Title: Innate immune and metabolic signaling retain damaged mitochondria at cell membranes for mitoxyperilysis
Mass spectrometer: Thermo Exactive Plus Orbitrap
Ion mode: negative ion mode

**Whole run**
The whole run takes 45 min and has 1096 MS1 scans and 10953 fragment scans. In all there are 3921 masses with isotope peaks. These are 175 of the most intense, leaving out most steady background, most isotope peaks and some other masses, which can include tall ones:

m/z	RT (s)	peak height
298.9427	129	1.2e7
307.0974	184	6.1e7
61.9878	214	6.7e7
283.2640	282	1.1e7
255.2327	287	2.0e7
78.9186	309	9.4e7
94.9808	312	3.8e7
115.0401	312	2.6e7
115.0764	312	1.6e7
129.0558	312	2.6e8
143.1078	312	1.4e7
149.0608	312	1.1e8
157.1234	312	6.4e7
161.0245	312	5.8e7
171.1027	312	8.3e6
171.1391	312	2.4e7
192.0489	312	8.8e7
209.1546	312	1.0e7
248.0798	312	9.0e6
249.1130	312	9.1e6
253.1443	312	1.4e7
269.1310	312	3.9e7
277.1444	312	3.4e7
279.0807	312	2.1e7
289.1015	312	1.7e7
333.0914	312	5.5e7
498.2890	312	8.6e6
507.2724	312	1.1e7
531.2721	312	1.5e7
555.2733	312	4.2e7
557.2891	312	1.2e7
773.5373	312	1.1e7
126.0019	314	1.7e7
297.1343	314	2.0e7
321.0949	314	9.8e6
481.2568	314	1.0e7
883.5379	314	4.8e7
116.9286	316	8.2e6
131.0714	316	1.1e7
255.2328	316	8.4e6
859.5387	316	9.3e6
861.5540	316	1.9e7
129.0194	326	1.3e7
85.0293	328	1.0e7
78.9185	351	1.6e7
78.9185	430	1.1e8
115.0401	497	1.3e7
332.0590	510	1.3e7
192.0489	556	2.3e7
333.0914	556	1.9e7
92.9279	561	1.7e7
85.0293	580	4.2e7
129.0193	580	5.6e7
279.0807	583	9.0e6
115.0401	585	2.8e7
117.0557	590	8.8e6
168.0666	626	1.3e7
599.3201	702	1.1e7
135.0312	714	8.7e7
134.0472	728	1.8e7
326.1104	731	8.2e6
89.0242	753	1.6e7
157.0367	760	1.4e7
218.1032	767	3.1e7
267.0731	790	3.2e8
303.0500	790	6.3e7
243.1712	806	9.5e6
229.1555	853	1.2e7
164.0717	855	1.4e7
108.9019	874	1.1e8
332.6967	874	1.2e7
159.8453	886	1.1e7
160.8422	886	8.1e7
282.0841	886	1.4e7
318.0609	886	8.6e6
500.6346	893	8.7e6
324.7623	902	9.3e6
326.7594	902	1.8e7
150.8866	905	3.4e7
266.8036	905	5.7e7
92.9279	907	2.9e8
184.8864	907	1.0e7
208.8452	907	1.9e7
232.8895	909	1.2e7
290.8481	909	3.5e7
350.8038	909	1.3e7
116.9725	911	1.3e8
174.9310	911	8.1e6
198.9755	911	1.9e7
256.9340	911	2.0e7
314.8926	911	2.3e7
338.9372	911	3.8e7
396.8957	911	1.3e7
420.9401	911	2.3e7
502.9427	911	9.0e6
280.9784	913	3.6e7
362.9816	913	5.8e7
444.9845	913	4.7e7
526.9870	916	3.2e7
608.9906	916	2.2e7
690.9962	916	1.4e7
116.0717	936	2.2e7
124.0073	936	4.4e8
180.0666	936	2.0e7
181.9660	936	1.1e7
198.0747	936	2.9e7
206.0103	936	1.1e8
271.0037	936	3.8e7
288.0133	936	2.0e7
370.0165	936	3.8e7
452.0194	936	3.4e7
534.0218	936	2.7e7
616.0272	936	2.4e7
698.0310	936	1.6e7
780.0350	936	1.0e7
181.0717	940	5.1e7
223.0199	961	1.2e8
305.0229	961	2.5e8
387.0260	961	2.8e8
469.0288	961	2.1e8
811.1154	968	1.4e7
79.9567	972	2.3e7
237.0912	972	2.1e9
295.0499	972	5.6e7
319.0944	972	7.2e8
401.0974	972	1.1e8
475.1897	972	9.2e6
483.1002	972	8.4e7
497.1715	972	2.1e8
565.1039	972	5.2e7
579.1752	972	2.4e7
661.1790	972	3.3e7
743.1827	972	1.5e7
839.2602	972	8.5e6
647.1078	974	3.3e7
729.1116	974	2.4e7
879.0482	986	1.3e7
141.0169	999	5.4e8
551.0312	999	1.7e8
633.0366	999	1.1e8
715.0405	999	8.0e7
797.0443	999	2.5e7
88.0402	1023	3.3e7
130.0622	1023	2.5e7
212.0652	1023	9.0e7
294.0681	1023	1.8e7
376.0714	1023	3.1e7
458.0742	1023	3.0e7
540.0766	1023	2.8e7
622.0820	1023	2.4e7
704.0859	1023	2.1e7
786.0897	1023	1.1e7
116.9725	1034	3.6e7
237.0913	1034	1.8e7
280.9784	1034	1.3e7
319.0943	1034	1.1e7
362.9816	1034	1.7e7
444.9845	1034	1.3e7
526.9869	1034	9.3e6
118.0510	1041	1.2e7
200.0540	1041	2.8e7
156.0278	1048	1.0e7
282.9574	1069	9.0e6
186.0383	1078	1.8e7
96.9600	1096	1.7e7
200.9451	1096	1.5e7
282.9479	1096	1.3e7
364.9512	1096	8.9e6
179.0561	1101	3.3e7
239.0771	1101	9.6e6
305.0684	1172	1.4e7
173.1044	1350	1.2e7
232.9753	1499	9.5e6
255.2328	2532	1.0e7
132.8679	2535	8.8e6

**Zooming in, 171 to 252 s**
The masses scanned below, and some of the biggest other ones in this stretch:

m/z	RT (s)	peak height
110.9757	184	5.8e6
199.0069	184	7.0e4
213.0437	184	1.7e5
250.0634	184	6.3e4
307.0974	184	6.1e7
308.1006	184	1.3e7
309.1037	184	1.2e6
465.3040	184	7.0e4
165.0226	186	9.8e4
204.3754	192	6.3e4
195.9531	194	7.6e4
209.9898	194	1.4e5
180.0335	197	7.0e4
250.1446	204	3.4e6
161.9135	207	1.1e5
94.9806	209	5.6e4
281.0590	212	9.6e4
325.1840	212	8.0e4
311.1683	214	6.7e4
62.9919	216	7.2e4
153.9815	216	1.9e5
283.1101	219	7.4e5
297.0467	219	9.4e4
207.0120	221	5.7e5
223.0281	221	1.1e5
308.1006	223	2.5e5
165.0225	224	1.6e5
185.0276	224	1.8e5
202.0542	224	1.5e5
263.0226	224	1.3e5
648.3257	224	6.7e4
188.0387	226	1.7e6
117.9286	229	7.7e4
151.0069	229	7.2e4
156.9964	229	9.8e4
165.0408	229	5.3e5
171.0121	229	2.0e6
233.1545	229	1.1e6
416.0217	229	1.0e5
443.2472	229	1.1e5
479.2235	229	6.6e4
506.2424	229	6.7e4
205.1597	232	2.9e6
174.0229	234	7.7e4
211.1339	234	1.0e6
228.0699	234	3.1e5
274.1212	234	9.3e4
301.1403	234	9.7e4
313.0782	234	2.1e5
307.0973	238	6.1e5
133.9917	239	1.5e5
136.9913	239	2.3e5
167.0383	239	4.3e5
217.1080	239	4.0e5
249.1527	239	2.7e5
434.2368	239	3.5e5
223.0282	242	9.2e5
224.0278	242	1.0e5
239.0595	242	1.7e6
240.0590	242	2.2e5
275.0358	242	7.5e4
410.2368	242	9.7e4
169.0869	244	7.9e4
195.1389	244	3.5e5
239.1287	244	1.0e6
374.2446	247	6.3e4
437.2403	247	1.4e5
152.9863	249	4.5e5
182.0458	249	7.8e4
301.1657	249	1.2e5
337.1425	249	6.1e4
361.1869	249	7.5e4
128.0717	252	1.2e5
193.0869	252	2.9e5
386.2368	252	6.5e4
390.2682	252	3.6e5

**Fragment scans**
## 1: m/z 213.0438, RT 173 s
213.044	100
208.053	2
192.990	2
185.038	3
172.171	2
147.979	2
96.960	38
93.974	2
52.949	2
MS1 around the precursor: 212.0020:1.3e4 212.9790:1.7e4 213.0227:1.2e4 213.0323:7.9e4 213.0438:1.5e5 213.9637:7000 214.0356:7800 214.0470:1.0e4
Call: Best ion formula, uncertain: C6H13O6S-. Confidence 0.71. Likely class: Organic sulfuric acids and derivatives.
Peak formulas, by exact mass:
  96.960 HO4S-
  213.044 precursor

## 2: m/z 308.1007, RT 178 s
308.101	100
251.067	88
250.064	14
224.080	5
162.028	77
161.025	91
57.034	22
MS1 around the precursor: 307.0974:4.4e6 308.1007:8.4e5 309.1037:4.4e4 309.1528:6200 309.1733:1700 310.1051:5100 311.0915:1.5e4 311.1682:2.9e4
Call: Ion formula C19H15O4-; adduct and structure open. The selected precursor is its M+1 isotope peak.

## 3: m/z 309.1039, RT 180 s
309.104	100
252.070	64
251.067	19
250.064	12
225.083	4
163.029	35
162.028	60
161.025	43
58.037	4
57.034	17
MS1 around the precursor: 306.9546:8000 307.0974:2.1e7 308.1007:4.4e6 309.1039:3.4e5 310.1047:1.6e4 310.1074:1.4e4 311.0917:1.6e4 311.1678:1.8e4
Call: Best ion formula, uncertain: C19H15O4-. The selected precursor is its M+2 isotope peak.

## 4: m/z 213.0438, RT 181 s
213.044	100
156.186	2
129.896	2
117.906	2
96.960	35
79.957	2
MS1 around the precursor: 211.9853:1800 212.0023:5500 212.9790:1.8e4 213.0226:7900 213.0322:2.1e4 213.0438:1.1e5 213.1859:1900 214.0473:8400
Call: Ion C6H13O6S-, likely [M-H]- of C6H14O6S; structure open. Confidence 0.86. Likely class: Organic sulfuric acids and derivatives.
Chance of each structure for C6H14O6S [M-H]-:
  O=S(=O)(O)OC(CO)CCCCO (in silico): 0.06
  6-hydroperoxyhexan-3-yl hydrogen sulfate, CCC(CCCOO)OS(=O)(=O)O: 0.06
  other: 0.88
Peak formulas, by exact mass:
  96.960 HO4S-
  213.044 precursor

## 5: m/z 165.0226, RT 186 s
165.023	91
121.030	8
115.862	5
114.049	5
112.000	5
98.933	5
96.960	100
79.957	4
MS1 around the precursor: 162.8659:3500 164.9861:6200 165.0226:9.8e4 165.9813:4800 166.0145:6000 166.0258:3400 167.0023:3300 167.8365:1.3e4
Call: Ion formula C5H9O4S-; adduct and structure open. This scan alone may not settle the call. Confidence 0.96.
Peak formulas, by exact mass:
  96.960 HO4S- (loss of C5H8)
  165.023 precursor

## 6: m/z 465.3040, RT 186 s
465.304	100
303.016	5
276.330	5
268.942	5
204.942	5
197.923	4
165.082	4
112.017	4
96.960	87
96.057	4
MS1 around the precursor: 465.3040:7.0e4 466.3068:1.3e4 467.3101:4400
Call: [M-H]- of C27H46O4S; a weak lead is cholesterol sulfate, CC(C)CCCC(C)C1CCC2C3CC=C4CC(OS(=O)(=O)O)CCC4(C)C3CCC12C or something close to it. Confidence 0.69. Likely class: Steroids and steroid derivatives.
Chance of each structure for C27H46O4S [M-H]-:
  cholesterol sulfate, CC(C)CCCC(C)C1CCC2C3CC=C4CC(OS(=O)(=O)O)CCC4(C)C3CCC12C: 0.50
  5a-cholest-7-en-3b-ol sulfate, CC(C)CCCC(C)C1CCC2C3=CCC4CC(OS(=O)(=O)O)CCC4(C)C3CCC21C: 0.05
  CC(C)CCCC(C)C1CCC2C3CC=C4C(OS(=O)(=O)O)CCCC4(C)C3CCC12C: 0.03
  other: 0.42
Peak formulas, by exact mass:
  96.960 HO4S-
  465.304 precursor

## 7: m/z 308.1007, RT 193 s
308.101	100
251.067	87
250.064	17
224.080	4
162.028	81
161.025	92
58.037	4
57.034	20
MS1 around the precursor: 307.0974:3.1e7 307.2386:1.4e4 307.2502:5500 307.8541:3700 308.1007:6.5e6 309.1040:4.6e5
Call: Ion formula C19H15O4-; adduct and structure open. The selected precursor is its M+1 isotope peak.

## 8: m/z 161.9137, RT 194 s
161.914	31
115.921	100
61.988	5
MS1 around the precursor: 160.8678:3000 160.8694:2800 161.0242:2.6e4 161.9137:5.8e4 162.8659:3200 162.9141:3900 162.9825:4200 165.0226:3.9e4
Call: Reads as inorganic or metal-containing ion. Confidence 0.65.

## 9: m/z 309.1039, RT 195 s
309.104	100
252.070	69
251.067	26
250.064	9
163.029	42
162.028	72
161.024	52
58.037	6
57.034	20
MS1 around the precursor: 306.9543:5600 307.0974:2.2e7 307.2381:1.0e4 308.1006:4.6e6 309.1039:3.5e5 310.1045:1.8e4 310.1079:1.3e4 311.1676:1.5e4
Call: Best ion formula, uncertain: C19H15O4-. The selected precursor is its M+2 isotope peak.

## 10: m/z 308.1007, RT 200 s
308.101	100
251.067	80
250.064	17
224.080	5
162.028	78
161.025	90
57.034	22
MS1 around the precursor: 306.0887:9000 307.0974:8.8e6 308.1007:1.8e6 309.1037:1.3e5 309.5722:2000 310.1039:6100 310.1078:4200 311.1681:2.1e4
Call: Ion formula C19H15O4-; adduct and structure open. The selected precursor is its M+1 isotope peak.

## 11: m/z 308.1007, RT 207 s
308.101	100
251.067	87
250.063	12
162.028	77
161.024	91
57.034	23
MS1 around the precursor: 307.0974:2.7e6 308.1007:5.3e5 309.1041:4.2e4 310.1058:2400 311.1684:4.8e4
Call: Ion formula C19H15O4-; adduct and structure open. The selected precursor is its M+1 isotope peak.

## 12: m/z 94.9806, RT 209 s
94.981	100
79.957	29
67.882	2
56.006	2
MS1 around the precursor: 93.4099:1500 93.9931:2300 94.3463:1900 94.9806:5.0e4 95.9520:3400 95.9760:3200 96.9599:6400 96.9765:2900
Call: Tentatively Methanesulfonic acid, CS(=O)(=O)O (CH4O3S, [M-H]-). Confidence 0.51. Likely class: Organic sulfonic acids and derivatives.
Chance of each structure for CH4O3S [M-H]-:
  Methanesulfonic acid, CS(=O)(=O)O: 0.51
  other: 0.49

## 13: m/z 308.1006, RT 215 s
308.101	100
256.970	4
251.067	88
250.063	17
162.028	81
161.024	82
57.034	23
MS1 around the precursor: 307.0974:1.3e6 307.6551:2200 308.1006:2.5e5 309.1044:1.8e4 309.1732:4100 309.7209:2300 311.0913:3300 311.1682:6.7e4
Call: Ion formula C19H15O4-; adduct and structure open. The selected precursor is its M+1 isotope peak.

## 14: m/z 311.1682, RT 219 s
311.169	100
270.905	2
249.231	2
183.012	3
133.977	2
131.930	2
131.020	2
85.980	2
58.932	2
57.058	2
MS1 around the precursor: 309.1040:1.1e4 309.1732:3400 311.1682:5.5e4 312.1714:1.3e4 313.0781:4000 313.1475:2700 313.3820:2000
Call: Best ion formula, uncertain: C17H27O3S-. This scan alone may not settle the call.

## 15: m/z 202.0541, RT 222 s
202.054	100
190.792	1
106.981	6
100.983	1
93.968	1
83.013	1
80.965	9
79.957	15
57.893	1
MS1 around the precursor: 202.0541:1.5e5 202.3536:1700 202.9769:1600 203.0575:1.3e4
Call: [M-H]- of C8H13NO3S; a weak lead is 2-(2,5-dimethylpyrrol-1-yl)ethanesulfonic acid, Cc1ccc(C)n1CCS(=O)(=O)O or something close to it. Confidence 0.51.
Chance of each structure for C8H13NO3S [M-H]-:
  2-(2,5-dimethylpyrrol-1-yl)ethanesulfonic acid, Cc1ccc(C)n1CCS(=O)(=O)O: 0.28
  other: 0.72
Peak formulas, by exact mass:
  80.965 HO3S-
  83.013 C4H3O2-
  106.981 C2H3O3S- (loss of C6H9N)
  202.054 precursor

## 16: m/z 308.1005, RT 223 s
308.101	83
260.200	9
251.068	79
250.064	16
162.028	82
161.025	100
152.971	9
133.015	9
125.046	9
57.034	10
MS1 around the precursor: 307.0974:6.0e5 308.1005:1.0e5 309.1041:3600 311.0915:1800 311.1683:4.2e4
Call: Ion formula C19H15O4-; adduct and structure open. The selected precursor is its M+1 isotope peak.

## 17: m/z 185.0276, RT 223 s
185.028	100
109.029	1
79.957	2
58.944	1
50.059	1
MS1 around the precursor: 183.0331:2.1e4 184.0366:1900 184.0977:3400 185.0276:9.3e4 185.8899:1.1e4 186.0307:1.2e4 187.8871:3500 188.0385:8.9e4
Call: Ion C8H9O3S-, likely [M-H]- of C8H10O3S; structure open. Confidence 0.81.
Chance of each structure for C8H10O3S [M-H]-:
  4-ethylphenylsulfonic acid, CCc1ccc(S(=O)(=O)O)cc1: 0.24
  2,3-dimethylbenzenesulfonic acid, Cc1cccc(S(=O)(=O)O)c1C: 0.06
  2,4-Dimethylbenzenesulfonic acid, Cc1ccc(S(=O)(=O)O)c(C)c1: 0.05
  other: 0.65
Peak formulas, by exact mass:
  109.029 C6H5O2- (loss of C2H4OS)
  185.028 precursor

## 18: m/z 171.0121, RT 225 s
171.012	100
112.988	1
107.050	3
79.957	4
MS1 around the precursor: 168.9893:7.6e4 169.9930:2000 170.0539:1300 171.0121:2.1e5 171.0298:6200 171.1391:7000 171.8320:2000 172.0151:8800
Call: [M-H]- of C7H8O3S; a weak lead is p-Toluenesulfonic acid, Cc1ccc(S(=O)(=O)O)cc1 or something close to it. Confidence 0.57. Likely class: Benzene and substituted derivatives.
Chance of each structure for C7H8O3S [M-H]-:
  p-Toluenesulfonic acid, Cc1ccc(S(=O)(=O)O)cc1: 0.26
  2-Methylbenzenesulfonic acid, Cc1ccccc1S(=O)(=O)O: 0.23
  3-methylbenzenesulfonic acid, Cc1cccc(S(=O)(=O)O)c1: 0.07
  cyclohepta-1,3,6-triene-1-sulfonic acid, O=S(=O)(O)C1=CC=CCC=C1: 0.03
  other: 0.41
Peak formulas, by exact mass:
  107.050 C7H7O- (loss of O2S)
  171.012 precursor

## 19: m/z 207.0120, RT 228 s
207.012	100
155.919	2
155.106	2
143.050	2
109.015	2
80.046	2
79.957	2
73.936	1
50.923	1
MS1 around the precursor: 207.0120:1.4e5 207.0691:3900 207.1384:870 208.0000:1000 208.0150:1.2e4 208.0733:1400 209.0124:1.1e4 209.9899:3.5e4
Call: Tentatively 1-naphthalenesulfonate, O=S(=O)(O)c1cccc2ccccc12 (C10H8O3S, [M-H]-).

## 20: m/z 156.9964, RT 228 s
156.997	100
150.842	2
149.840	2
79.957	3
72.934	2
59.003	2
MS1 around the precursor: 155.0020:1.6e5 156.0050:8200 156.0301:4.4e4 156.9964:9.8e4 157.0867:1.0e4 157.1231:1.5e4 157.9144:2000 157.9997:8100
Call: [M-H]- of C6H6O3S, probably Benzenesulfonic acid, O=S(=O)(O)c1ccccc1.

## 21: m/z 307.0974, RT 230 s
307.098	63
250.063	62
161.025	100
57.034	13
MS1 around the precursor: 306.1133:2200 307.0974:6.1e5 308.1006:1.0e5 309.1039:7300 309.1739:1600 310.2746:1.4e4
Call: Ion C19H15O4-, likely [M-H]- of C19H16O4; structure open. Confidence 1.00. Likely class: Coumarins and derivatives.
Peak formulas, by exact mass:
  57.034 C3H5O-
  161.025 C9H5O3-
  250.063 C16H10O3-•
  307.098 precursor

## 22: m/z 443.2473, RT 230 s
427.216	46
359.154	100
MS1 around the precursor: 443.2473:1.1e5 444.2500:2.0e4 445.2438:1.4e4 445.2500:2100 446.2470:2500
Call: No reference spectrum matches. Tentative formulas, best first: C23H39O6S-, score 0.86. If right, neutral C23H40O6S, [M-H]-. Assuming C23H39O6S-: assigned ions: 427.216 C22H35O6S-, 359.154 C17H27O6S-.

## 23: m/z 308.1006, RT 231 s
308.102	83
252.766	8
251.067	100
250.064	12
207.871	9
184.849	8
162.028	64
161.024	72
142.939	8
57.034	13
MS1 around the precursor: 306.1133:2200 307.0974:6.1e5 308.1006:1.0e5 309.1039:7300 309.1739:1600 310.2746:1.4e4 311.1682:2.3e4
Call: Ion formula C19H15O4-; adduct and structure open. The selected precursor is its M+1 isotope peak.

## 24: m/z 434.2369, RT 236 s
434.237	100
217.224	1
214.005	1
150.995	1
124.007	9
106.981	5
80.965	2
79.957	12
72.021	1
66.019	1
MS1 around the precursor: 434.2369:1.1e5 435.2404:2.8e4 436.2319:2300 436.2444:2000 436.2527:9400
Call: A weak lead: FA 22:6 amide of taurine, C24H37NO4S, [M-H]-. Confidence 0.76.
Peak formulas, by exact mass:
  80.965 HO3S-
  106.981 C2H3O3S-
  124.007 C2H6NO3S-
  434.237 precursor

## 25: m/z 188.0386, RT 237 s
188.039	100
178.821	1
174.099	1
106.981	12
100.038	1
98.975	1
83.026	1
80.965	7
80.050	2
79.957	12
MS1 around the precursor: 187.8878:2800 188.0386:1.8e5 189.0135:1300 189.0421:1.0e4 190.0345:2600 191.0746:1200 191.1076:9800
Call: Ion C7H10NO3S-, likely [M-H]- of C7H11NO3S; structure open. Confidence 0.98.
Chance of each structure for C7H11NO3S [M-H]-:
  O=S(=O)(O)CCN1C=CC=CC1: 0.23
  other: 0.77
Peak formulas, by exact mass:
  80.050 C5H6N-
  80.965 HO3S-
  106.981 C2H3O3S- (loss of C5H7N)
  188.039 precursor

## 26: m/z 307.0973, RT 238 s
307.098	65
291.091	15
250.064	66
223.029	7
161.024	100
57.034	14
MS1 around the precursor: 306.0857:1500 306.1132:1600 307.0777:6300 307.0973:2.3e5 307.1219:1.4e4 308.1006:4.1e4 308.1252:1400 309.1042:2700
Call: Ion C19H15O4-, likely [M-H]- of C19H16O4; structure open. Confidence 0.99. Likely class: Coumarins and derivatives.
Peak formulas, by exact mass:
  57.034 C3H5O-
  161.024 C9H5O3-
  250.064 C16H10O3-•
  307.098 precursor

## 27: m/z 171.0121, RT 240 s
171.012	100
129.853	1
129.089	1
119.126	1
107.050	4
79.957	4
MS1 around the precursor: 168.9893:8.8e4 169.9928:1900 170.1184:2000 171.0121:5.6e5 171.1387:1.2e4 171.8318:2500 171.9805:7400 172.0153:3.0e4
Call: Ion C7H7O3S-, likely [M-H]- of C7H8O3S; structure open. Confidence 0.99.
Chance of each structure for C7H8O3S [M-H]-:
  p-Toluenesulfonic acid, Cc1ccc(S(=O)(=O)O)cc1: 0.48
  2-Methylbenzenesulfonic acid, Cc1ccccc1S(=O)(=O)O: 0.19
  3-methylbenzenesulfonic acid, Cc1cccc(S(=O)(=O)O)c1: 0.07
  other: 0.26
Peak formulas, by exact mass:
  107.050 C7H7O- (loss of O2S)
  171.012 precursor

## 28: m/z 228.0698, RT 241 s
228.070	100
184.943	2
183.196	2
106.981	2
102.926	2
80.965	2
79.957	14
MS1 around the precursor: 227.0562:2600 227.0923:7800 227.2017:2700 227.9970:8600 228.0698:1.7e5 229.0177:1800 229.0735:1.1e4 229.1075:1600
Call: Ion C10H14NO3S-, likely [M-H]- of C10H15NO3S; structure open. Confidence 0.94.
Chance of each structure for C10H15NO3S [M-H]-:
  Cc1cccc(C)c1NCCS(=O)(=O)O (in silico): 0.12
  Cc1cccc(NCCS(=O)(=O)O)c1C (in silico): 0.06
  2-(2-phenylethylamino)ethanesulfonic acid, O=S(=O)(O)CCNCCc1ccccc1: 0.03
  other: 0.79
Peak formulas, by exact mass:
  80.965 HO3S-
  106.981 C2H3O3S-
  228.070 precursor

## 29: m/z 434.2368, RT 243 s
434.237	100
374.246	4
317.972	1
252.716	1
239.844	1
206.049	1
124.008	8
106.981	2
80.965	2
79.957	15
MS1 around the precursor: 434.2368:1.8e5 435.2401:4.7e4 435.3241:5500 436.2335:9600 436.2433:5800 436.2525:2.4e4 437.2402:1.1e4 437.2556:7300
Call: A weak lead: FA 22:6 amide of taurine, C24H37NO4S, [M-H]-. Confidence 0.75.
Peak formulas, by exact mass:
  80.965 HO3S-
  106.981 C2H3O3S-
  124.008 C2H6NO3S-
  206.049 C7H12NO4S-
  374.246 C23H34O4-•
  434.237 precursor

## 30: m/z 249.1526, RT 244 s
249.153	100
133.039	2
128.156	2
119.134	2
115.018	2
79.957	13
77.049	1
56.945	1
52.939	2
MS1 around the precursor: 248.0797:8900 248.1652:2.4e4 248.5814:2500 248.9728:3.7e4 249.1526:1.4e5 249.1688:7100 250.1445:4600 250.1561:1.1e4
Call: Best ion formula, uncertain: C12H25O3S-. Confidence 0.66.
Chance of each structure for C12H26O3S [M-H]-:
  1-dodecanesulfonic acid, CCCCCCCCCCCCS(=O)(=O)O: 0.50
  other: 0.50

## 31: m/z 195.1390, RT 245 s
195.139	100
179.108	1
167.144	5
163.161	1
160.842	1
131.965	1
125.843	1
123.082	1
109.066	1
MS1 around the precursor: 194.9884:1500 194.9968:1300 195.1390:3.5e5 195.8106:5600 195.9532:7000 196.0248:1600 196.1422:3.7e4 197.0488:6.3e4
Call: Ion formula C12H19O2-; adduct and structure open. Confidence 0.95.
Peak formulas, by exact mass:
  109.066 C7H9O- (loss of C5H10O)
  123.082 C8H11O- (loss of C4H8O)
  167.144 C11H19O- (loss of CO)
  179.108 C11H15O2- (loss of CH4)
  195.139 precursor

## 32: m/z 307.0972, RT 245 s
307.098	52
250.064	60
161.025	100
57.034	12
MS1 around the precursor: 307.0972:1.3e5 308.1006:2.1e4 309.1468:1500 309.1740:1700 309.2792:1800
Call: Ion C19H15O4-, likely [M-H]- of C19H16O4; structure open. Confidence 1.00. Likely class: Coumarins and derivatives.
Peak formulas, by exact mass:
  57.034 C3H5O-
  161.025 C9H5O3-
  250.064 C16H10O3-•
  307.098 precursor

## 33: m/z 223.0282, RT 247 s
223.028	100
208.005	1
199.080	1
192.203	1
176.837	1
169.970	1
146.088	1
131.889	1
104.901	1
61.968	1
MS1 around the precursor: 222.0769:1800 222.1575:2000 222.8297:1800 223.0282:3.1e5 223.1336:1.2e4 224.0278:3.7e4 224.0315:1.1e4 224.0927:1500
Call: Best ion formula, uncertain: C7H11O6S-. This scan alone may not settle the call.

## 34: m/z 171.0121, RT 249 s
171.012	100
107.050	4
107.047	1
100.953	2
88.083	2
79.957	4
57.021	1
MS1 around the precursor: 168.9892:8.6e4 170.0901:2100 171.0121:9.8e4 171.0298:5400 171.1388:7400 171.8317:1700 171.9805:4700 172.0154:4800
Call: Tentatively p-Toluenesulfonic acid, Cc1ccc(S(=O)(=O)O)cc1 (C7H8O3S, [M-H]-). Confidence 0.56.
Chance of each structure for C7H8O3S [M-H]-:
  p-Toluenesulfonic acid, Cc1ccc(S(=O)(=O)O)cc1: 0.56
  2-Methylbenzenesulfonic acid, Cc1ccccc1S(=O)(=O)O: 0.22
  Phenylmethanesulfonic acid, O=S(=O)(O)Cc1ccccc1: 0.04
  other: 0.18
Peak formulas, by exact mass:
  107.050 C7H7O- (loss of O2S)
  171.012 precursor

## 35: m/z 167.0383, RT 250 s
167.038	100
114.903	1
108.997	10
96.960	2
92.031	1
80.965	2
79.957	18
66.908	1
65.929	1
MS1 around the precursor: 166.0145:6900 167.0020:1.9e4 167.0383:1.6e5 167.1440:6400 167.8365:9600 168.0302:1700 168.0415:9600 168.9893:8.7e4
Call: Ion C5H11O4S-, likely [M-H]- of C5H12O4S; structure open. Confidence 0.93. Likely class: Organic sulfonic acids and derivatives.
Peak formulas, by exact mass:
  80.965 HO3S- (loss of C5H10O)
  96.960 HO4S- (loss of C5H10)
  108.997 C2H5O3S- (loss of C3H6O)
  167.038 precursor

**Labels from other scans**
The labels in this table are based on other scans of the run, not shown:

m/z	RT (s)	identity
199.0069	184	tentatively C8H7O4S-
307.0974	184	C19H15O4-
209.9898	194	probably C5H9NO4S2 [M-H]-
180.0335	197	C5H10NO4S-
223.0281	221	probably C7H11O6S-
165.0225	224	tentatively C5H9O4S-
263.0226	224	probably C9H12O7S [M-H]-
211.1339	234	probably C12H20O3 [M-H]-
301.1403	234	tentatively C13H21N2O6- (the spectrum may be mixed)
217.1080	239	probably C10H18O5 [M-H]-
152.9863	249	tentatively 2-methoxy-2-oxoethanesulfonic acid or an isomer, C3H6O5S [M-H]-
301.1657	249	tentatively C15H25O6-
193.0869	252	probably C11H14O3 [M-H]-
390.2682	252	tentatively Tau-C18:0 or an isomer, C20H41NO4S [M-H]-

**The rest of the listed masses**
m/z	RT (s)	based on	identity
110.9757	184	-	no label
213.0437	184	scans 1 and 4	probably C6H14O6S [M-H]-
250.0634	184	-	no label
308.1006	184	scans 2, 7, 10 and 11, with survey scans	probably an isotope peak of 307.0974
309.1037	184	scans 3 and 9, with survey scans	probably an isotope peak of 307.0974
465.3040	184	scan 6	tentatively cholesterol sulfate or an isomer, C27H46O4S [M-H]-
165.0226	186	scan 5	probably C5H9O4S-
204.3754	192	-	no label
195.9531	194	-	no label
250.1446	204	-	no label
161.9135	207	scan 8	probably an inorganic or metal-containing ion
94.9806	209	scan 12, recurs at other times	tentatively Methanesulfonic acid, CH4O3S [M-H]-, usually a lab contaminant (perhaps background, or a peak's tail)
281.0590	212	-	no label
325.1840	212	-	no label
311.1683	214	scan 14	tentatively C17H27O3S-
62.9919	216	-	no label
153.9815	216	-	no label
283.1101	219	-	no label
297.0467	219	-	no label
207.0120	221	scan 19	tentatively 1-naphthalenesulfonate, C10H8O3S [M-H]-, usually a lab contaminant
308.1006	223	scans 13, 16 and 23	perhaps an isotope peak of C19H15O4-
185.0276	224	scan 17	probably C8H10O3S [M-H]-
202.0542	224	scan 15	tentatively 2-(2,5-dimethylpyrrol-1-yl)ethanesulfonic acid or an isomer, C8H13NO3S [M-H]-
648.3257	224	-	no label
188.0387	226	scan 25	probably C7H11NO3S [M-H]-
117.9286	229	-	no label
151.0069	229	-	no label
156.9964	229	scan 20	likely Benzenesulfonic acid, C6H6O3S [M-H]-, usually a lab contaminant
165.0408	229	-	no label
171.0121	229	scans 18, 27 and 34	tentatively p-Toluenesulfonic acid or an isomer, C7H8O3S [M-H]-, usually a lab contaminant
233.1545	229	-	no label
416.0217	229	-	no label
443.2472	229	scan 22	no label
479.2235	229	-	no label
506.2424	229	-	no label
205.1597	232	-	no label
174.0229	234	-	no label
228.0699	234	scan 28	probably C10H15NO3S [M-H]-
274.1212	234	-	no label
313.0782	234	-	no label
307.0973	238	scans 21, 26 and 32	probably C19H16O4 [M-H]-
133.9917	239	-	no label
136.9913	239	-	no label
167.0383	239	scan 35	probably C5H12O4S [M-H]-
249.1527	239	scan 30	tentatively C12H25O3S-
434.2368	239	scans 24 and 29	tentatively FA 22:6 amide of taurine, C24H37NO4S [M-H]-
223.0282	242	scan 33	tentatively C7H11O6S-
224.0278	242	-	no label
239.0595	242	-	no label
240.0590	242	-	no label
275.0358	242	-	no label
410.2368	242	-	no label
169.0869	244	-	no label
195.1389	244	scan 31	C12H19O2-
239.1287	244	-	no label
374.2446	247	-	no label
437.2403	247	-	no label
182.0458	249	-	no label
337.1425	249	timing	probably [M+Cl]- of the molecule that gives 301.1657 (tentatively C15H26O6)
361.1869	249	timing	probably [M+CH3COO]- of the molecule that gives 301.1657 (tentatively C15H26O6)
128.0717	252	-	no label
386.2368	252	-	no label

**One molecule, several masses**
- At 249 s, 3 masses probably come from one molecule, C15H26O6: 301.1657 [M-H]-, 361.1869 [M+CH3COO]- and 337.1425 [M+Cl]-.